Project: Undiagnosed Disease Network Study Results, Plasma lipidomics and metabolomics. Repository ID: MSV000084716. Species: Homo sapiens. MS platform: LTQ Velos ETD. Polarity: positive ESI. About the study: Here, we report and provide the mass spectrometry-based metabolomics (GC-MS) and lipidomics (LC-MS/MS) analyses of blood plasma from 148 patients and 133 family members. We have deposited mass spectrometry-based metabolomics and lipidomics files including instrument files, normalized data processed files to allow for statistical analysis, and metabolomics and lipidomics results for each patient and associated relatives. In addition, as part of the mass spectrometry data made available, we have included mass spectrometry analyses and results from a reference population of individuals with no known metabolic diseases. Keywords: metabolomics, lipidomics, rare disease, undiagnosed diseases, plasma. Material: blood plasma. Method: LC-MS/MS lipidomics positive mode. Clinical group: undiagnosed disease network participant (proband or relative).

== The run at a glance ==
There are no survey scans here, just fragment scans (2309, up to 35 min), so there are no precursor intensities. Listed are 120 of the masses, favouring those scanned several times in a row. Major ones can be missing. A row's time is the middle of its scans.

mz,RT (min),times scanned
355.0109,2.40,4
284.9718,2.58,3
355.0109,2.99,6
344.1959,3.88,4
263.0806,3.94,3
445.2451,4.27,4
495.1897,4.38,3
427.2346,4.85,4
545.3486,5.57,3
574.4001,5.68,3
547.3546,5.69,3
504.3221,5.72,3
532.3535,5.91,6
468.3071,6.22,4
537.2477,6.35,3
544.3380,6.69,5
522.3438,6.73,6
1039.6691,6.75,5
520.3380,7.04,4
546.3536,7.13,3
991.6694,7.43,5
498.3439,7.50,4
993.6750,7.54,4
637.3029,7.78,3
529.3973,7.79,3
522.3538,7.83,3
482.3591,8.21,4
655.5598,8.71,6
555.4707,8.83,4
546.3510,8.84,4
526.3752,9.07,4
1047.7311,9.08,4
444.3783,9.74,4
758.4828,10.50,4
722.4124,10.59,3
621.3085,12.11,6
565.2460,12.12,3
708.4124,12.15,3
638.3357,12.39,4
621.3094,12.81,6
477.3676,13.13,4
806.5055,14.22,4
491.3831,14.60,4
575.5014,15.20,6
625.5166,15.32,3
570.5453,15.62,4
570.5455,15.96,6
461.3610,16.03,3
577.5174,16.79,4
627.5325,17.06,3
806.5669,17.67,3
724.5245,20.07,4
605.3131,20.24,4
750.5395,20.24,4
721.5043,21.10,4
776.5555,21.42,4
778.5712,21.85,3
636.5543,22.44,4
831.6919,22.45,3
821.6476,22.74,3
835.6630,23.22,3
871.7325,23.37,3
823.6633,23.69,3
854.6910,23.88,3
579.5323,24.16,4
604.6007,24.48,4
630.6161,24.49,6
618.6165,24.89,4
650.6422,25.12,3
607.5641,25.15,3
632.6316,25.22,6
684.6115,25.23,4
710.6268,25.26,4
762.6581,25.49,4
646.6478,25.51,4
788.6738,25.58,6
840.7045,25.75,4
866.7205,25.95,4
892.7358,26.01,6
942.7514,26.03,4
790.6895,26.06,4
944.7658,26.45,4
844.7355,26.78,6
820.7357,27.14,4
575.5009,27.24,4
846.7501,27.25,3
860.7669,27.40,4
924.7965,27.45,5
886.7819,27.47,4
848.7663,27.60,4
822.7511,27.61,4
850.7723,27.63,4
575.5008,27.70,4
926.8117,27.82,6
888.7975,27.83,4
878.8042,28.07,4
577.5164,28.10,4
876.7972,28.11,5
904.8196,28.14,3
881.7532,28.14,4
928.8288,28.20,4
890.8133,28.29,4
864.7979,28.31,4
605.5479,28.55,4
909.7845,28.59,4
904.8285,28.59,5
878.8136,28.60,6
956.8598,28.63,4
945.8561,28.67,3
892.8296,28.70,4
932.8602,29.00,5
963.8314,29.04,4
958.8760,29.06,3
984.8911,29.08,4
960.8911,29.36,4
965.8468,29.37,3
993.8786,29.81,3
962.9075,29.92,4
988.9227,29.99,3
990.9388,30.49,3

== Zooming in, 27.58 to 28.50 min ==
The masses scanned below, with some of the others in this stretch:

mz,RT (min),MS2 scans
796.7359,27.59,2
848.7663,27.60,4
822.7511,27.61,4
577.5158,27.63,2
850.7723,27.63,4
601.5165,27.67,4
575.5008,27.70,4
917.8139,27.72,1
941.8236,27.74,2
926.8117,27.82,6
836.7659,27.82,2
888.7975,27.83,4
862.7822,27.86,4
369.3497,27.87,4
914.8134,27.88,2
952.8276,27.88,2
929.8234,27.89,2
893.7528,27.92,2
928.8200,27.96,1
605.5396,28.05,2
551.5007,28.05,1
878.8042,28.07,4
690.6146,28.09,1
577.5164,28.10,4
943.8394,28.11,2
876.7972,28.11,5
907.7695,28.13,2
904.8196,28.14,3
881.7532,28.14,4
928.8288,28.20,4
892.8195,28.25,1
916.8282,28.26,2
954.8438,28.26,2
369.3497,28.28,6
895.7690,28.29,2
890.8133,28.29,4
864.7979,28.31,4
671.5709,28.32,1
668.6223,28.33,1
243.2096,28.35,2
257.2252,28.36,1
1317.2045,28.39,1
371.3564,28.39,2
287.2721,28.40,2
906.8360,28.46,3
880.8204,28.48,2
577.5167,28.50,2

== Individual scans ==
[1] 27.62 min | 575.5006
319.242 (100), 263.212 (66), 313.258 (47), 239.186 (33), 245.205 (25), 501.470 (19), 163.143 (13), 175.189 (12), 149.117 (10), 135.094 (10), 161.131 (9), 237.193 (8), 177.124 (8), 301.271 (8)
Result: Ion formula C37H67O4+; adduct and structure open. A better scan would help confirm this. Some main peaks are unassigned, so the spectrum may be mixed.

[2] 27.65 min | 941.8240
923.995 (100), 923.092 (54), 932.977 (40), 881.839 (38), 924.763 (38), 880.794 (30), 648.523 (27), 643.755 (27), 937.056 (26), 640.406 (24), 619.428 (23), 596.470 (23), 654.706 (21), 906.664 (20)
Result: Best ion formula, uncertain: C59H109N2O6+. This ion alone may not settle the call.

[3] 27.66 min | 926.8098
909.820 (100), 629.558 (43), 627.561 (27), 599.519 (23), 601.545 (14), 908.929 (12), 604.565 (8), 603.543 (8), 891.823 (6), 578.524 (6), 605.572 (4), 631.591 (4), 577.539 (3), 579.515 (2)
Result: Best ion formula, uncertain: C59H108NO6+. A better scan would help confirm this.

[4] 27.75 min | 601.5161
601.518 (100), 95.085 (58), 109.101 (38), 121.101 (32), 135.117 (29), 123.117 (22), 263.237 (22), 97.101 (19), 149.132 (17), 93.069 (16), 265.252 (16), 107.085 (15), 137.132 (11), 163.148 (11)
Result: Best ion formula, uncertain: C39H69O4+. (p = 0.85).
Annotated peaks: 93.069: C7H9+; 95.085: C7H11+; 97.101: C7H13+; 107.085: C8H11+; 109.101: C8H13+; 121.101: C9H13+; 123.117: C9H15+; 135.117: C10H15+; 137.132: C10H17+; 149.132: C11H17+; 163.148: C12H19+; 263.237: C18H31O+; 265.252: C18H33O+; 601.518: C39H69O4+ precursor

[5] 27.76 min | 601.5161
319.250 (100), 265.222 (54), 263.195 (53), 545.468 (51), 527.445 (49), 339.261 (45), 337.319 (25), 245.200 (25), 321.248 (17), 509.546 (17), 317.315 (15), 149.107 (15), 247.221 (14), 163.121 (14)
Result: Best ion formula, uncertain: C39H69O4+. A better scan would help confirm this.

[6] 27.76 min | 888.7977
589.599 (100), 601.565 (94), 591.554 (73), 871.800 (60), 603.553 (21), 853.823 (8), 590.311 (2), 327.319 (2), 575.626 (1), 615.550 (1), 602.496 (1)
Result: Best ion formula, uncertain: C56H106NO6+. (p = 0.85).
Annotated peaks: 603.553: C36H75O6+; 871.800: C56H105NO5+•

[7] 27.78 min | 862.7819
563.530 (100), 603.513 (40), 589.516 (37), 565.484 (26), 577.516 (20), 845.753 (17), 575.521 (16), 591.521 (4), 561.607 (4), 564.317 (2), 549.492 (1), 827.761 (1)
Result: Best ion formula, uncertain: C54H104NO6+.

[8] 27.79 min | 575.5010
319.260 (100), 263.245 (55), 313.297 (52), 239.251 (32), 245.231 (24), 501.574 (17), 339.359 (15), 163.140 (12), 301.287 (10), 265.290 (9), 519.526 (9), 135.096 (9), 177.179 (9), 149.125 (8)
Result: Ion formula C37H67O4+; adduct and structure open. A better scan would help confirm this. Some main peaks are unassigned, so the spectrum may be mixed.

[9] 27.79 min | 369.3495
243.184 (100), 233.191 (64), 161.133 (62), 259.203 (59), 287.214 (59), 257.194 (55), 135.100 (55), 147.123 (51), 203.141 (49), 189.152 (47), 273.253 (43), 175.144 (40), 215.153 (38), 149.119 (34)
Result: Ion formula C27H45+; adduct and structure open. A better scan would help confirm this. Some main peaks are unassigned, so the spectrum may be mixed.

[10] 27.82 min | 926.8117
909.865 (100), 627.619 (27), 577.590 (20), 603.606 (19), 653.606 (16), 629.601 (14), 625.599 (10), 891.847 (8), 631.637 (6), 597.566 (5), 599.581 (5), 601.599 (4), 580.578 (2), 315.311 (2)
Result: Ion formula C59H108NO6+; adduct and structure open. A better scan would help confirm this.

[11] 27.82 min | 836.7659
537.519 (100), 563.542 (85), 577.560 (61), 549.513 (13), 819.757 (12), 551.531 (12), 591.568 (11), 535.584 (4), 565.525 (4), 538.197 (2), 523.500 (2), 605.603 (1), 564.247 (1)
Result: Best ion formula, uncertain: C52H102NO6+. A better scan would help confirm this.

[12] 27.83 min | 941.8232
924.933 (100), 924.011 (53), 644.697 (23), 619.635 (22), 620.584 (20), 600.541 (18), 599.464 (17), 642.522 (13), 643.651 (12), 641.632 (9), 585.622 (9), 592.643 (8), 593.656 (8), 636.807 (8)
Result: Ion formula C59H109N2O6+; adduct and structure open. This ion alone may not settle the call.

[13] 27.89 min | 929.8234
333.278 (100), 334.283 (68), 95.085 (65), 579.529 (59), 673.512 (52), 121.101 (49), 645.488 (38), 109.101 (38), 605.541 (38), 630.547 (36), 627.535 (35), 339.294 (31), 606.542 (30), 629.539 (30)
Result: Best ion formula, uncertain: C58H109N2O6+. (p = 0.54).
Annotated peaks: 95.085: C7H11+; 109.101: C8H13+; 121.101: C9H13+; 333.278: C22H37O2+; 606.542: C38H72NO4+; 627.535: C41H71O4+; 629.539: C40H71NO4+•

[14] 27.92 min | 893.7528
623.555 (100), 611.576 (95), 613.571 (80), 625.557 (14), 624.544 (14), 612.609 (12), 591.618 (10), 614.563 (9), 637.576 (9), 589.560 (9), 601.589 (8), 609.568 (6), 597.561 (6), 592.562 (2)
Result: Ion C56H102NaO6+, likely [M+Na]+ of C56H102O6; structure open. A better scan would help confirm this. (p = 0.89).
Annotated peaks: 597.561: C41H73O2+; 611.576: C42H75O2+; 623.555: C37H76NaO5+; 637.576: C40H77O5+

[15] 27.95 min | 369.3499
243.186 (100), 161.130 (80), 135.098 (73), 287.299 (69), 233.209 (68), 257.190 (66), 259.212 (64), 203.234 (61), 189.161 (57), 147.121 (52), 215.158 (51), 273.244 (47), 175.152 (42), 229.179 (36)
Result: Best ion formula, uncertain: C27H45+. A better scan would help confirm this. Some main peaks are unassigned, so the spectrum may be mixed.

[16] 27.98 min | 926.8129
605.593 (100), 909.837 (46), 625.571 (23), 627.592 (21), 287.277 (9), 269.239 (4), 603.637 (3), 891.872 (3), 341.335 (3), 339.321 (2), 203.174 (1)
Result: Best ion formula, uncertain: C59H108NO6+.

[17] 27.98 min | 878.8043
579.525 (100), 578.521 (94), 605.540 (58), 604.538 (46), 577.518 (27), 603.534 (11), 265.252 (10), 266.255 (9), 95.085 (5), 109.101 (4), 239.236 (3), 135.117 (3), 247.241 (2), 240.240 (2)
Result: Best ion formula, uncertain: C55H106NO6+. What was isolated is the M+2 isotope of that ion.

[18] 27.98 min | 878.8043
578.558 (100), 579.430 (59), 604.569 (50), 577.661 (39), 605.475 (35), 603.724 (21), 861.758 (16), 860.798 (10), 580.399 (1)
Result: Best ion formula, uncertain: C55H106NO6+. What was isolated is the M+2 isotope of that ion.

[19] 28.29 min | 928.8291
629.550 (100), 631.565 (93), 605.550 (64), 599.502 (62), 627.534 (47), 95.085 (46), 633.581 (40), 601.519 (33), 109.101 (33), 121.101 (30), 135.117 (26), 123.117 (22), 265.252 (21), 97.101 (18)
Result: Lipid: TG 56:4 (C59H106O6, [M+NH4]+).
Annotated peaks: 95.085: C7H11+; 97.101: C7H13+; 109.101: C8H13+; 121.101: C9H13+; 123.117: C9H15+; 135.117: C10H15+; 265.252: C18H33O+; 599.502: C39H67O4+; 601.519: C39H69O4+; 605.550: C39H73O4+; 627.534: C41H71O4+; 629.550: C41H73O4+; 631.565: C41H75O4+; 633.581: C41H77O4+

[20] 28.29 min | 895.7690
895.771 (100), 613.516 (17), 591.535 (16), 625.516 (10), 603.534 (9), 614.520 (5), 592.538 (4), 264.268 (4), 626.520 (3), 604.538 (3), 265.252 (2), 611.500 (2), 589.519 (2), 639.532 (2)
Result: Ion C56H104NaO6+, likely [M+Na]+ of C56H104O6; structure open. (p = 0.99). Class: Glycerolipids.
Annotated peaks: 265.252: C18H33O+; 589.519: C38H69O4+; 591.535: C38H71O4+; 603.534: C39H71O4+; 611.500: C38H68NaO4+; 625.516: C39H70NaO4+; 639.532: C40H72NaO4+; 895.771: C56H104NaO6+ precursor

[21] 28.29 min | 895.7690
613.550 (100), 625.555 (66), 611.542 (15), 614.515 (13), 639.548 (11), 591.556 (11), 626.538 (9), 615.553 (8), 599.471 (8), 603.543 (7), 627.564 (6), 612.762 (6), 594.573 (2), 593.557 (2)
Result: Ion C56H104NaO6+, likely [M+Na]+ of C56H104O6; structure open. A better scan would help confirm this. (p = 0.92).
Annotated peaks: 613.550: C39H74NaO3+; 625.555: C42H73O3+

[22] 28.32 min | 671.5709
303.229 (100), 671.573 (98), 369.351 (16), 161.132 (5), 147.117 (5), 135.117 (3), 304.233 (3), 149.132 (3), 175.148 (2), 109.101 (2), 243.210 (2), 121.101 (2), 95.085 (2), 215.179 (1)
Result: A weak lead: CE 18:2, C45H76O2, [M+Na]+. (p = 0.58).
Annotated peaks: 147.117: C11H15+; 161.132: C12H17+; 303.229: C18H32NaO2+; 369.351: C27H45+; 671.573: C45H76NaO2+ precursor

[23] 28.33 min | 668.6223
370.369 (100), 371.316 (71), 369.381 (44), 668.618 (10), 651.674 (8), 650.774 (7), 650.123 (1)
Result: Best ion formula, uncertain: C45H80NO2+. What was isolated is the M+2 isotope of that ion.

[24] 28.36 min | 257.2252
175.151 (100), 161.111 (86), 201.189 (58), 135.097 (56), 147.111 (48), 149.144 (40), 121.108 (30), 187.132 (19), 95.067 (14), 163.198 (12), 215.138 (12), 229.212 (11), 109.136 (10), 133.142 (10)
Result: Ion formula C19H29+; adduct and structure open. A better scan would help confirm this. Some main peaks are unassigned, so the spectrum may be mixed.

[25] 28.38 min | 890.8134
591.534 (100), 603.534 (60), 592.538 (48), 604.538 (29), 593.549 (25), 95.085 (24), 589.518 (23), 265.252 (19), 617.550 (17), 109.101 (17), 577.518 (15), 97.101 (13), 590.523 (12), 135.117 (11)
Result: Appears at about the same time as scan 20, and the two masses fit one molecule, C56H104O6, as [M+Na]+ there and [M+NH4]+ here. Lipid: TG 53:2 (C56H104O6, [M+NH4]+).
Annotated peaks: 95.085: C7H11+; 97.101: C7H13+; 109.101: C8H13+; 135.117: C10H15+; 265.252: C18H33O+; 577.518: C37H69O4+; 589.518: C38H69O4+; 591.534: C38H71O4+; 593.549: C38H73O4+; 603.534: C39H71O4+; 617.550: C40H73O4+

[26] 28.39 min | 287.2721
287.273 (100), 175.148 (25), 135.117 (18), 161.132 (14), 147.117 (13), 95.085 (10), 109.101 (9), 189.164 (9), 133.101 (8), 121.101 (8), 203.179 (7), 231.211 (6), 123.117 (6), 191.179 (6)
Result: Ion formula C21H35+; adduct and structure open. (p = 0.99).
Annotated peaks: 95.085: C7H11+; 109.101: C8H13+; 121.101: C9H13+; 123.117: C9H15+; 133.101: C10H13+; 135.117: C10H15+; 147.117: C11H15+; 161.132: C12H17+; 175.148: C13H19+; 189.164: C14H21+ loss of C7H14; 191.179: C14H23+ loss of C7H12; 203.179: C15H23+ loss of C6H12; 231.211: C17H27+ loss of C4H8; 287.273: C21H35+ precursor

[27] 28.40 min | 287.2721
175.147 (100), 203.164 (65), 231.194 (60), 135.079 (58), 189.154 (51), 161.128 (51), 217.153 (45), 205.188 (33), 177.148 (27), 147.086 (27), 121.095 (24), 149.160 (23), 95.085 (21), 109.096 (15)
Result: Best ion formula, uncertain: C21H35+. Some main peaks are unassigned, so the spectrum may be mixed.

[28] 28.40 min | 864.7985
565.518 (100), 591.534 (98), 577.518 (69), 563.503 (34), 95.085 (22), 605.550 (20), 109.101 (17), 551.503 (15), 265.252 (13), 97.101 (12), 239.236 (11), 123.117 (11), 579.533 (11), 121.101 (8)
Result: triacylglycerol; TG 51:1; C54H102O6; [M+NH4]+.
Annotated peaks: 95.085: C7H11+; 97.101: C7H13+; 109.101: C8H13+; 121.101: C9H13+; 123.117: C9H15+; 239.236: C16H31O+; 265.252: C18H33O+; 551.503: C35H67O4+; 563.503: C36H67O4+; 565.518: C36H69O4+; 577.518: C37H69O4+; 579.533: C37H71O4+; 591.534: C38H71O4+; 605.550: C39H73O4+

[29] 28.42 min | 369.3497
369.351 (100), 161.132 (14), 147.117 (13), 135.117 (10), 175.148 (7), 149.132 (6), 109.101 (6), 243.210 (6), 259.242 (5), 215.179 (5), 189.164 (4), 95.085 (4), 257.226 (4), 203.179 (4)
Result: Ion formula C27H45+; adduct and structure open. (p = 1.00). Class: Steroids and steroid derivatives.
Annotated peaks: 95.085: C7H11+; 109.101: C8H13+; 135.117: C10H15+; 147.117: C11H15+; 149.132: C11H17+; 161.132: C12H17+; 175.148: C13H19+; 189.164: C14H21+; 203.179: C15H23+; 215.179: C16H23+; 243.210: C18H27+; 257.226: C19H29+; 259.242: C19H31+; 369.351: C27H45+ precursor

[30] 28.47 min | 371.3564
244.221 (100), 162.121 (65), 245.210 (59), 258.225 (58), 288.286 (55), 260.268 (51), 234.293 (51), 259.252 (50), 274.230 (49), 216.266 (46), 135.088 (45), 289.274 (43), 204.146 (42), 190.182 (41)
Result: No annotation.

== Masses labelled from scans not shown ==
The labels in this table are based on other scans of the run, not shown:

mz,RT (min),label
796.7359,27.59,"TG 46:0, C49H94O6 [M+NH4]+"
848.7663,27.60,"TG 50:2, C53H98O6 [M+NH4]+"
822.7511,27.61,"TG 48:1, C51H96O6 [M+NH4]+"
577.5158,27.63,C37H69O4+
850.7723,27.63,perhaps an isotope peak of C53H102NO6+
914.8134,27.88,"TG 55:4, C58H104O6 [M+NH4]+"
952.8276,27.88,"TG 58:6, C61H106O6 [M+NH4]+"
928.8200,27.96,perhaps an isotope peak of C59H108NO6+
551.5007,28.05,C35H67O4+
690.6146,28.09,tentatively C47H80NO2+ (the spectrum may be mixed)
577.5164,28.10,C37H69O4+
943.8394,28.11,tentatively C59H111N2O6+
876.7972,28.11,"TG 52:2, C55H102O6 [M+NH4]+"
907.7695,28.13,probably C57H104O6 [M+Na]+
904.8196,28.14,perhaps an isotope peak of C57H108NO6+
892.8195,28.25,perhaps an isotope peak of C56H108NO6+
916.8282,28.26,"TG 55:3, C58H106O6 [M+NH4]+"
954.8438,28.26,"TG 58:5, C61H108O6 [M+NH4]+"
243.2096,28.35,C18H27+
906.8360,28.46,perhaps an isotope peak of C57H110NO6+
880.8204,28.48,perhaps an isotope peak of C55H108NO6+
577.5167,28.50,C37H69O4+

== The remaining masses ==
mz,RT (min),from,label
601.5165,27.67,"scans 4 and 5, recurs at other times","tentatively C39H69O4+ (perhaps background, or a peak's tail)"
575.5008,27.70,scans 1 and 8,probably C37H67O4+ (the spectrum may be mixed)
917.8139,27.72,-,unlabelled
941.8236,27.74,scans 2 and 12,tentatively C59H109N2O6+
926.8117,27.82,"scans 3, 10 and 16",tentatively C59H108NO6+
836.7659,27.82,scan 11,tentatively C52H102NO6+
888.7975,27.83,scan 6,tentatively C56H106NO6+
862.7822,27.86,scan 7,tentatively C54H104NO6+
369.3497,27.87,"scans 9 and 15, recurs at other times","probably C27H45+ (the spectrum may be mixed) (perhaps background, or a peak's tail)"
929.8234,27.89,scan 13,tentatively C58H109N2O6+
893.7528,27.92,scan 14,probably C56H102O6 [M+Na]+
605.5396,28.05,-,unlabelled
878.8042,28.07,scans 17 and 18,perhaps an isotope peak of C55H106NO6+
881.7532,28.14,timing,probably [M+Na]+ of the molecule that gives 876.7972 (TG 52:2)
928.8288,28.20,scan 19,"TG 56:4, C59H106O6 [M+NH4]+"
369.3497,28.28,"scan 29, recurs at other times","C27H45+ (perhaps background, or a peak's tail)"
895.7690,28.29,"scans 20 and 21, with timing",probably [M+Na]+ of the molecule that gives 890.8133 (TG 53:2)
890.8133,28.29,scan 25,"TG 53:2, C56H104O6 [M+NH4]+"
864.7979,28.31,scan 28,"TG 51:1, C54H102O6 [M+NH4]+"
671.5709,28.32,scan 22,"tentatively CE 18:2, C45H76O2 [M+Na]+"
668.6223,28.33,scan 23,perhaps an isotope peak of C45H80NO2+
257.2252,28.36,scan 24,probably C19H29+ (the spectrum may be mixed)
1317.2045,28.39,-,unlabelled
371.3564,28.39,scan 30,unlabelled
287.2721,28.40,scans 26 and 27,C21H35+

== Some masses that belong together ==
- At 28.11 min, 2 masses probably come from one molecule, TG 52:2 (C55H102O6): 876.7972 [M+NH4]+ and 881.7532 [M+Na]+.
- At 28.29 min, 2 masses probably come from one molecule, TG 53:2 (C56H104O6): 890.8133 [M+NH4]+ and 895.7690 [M+Na]+.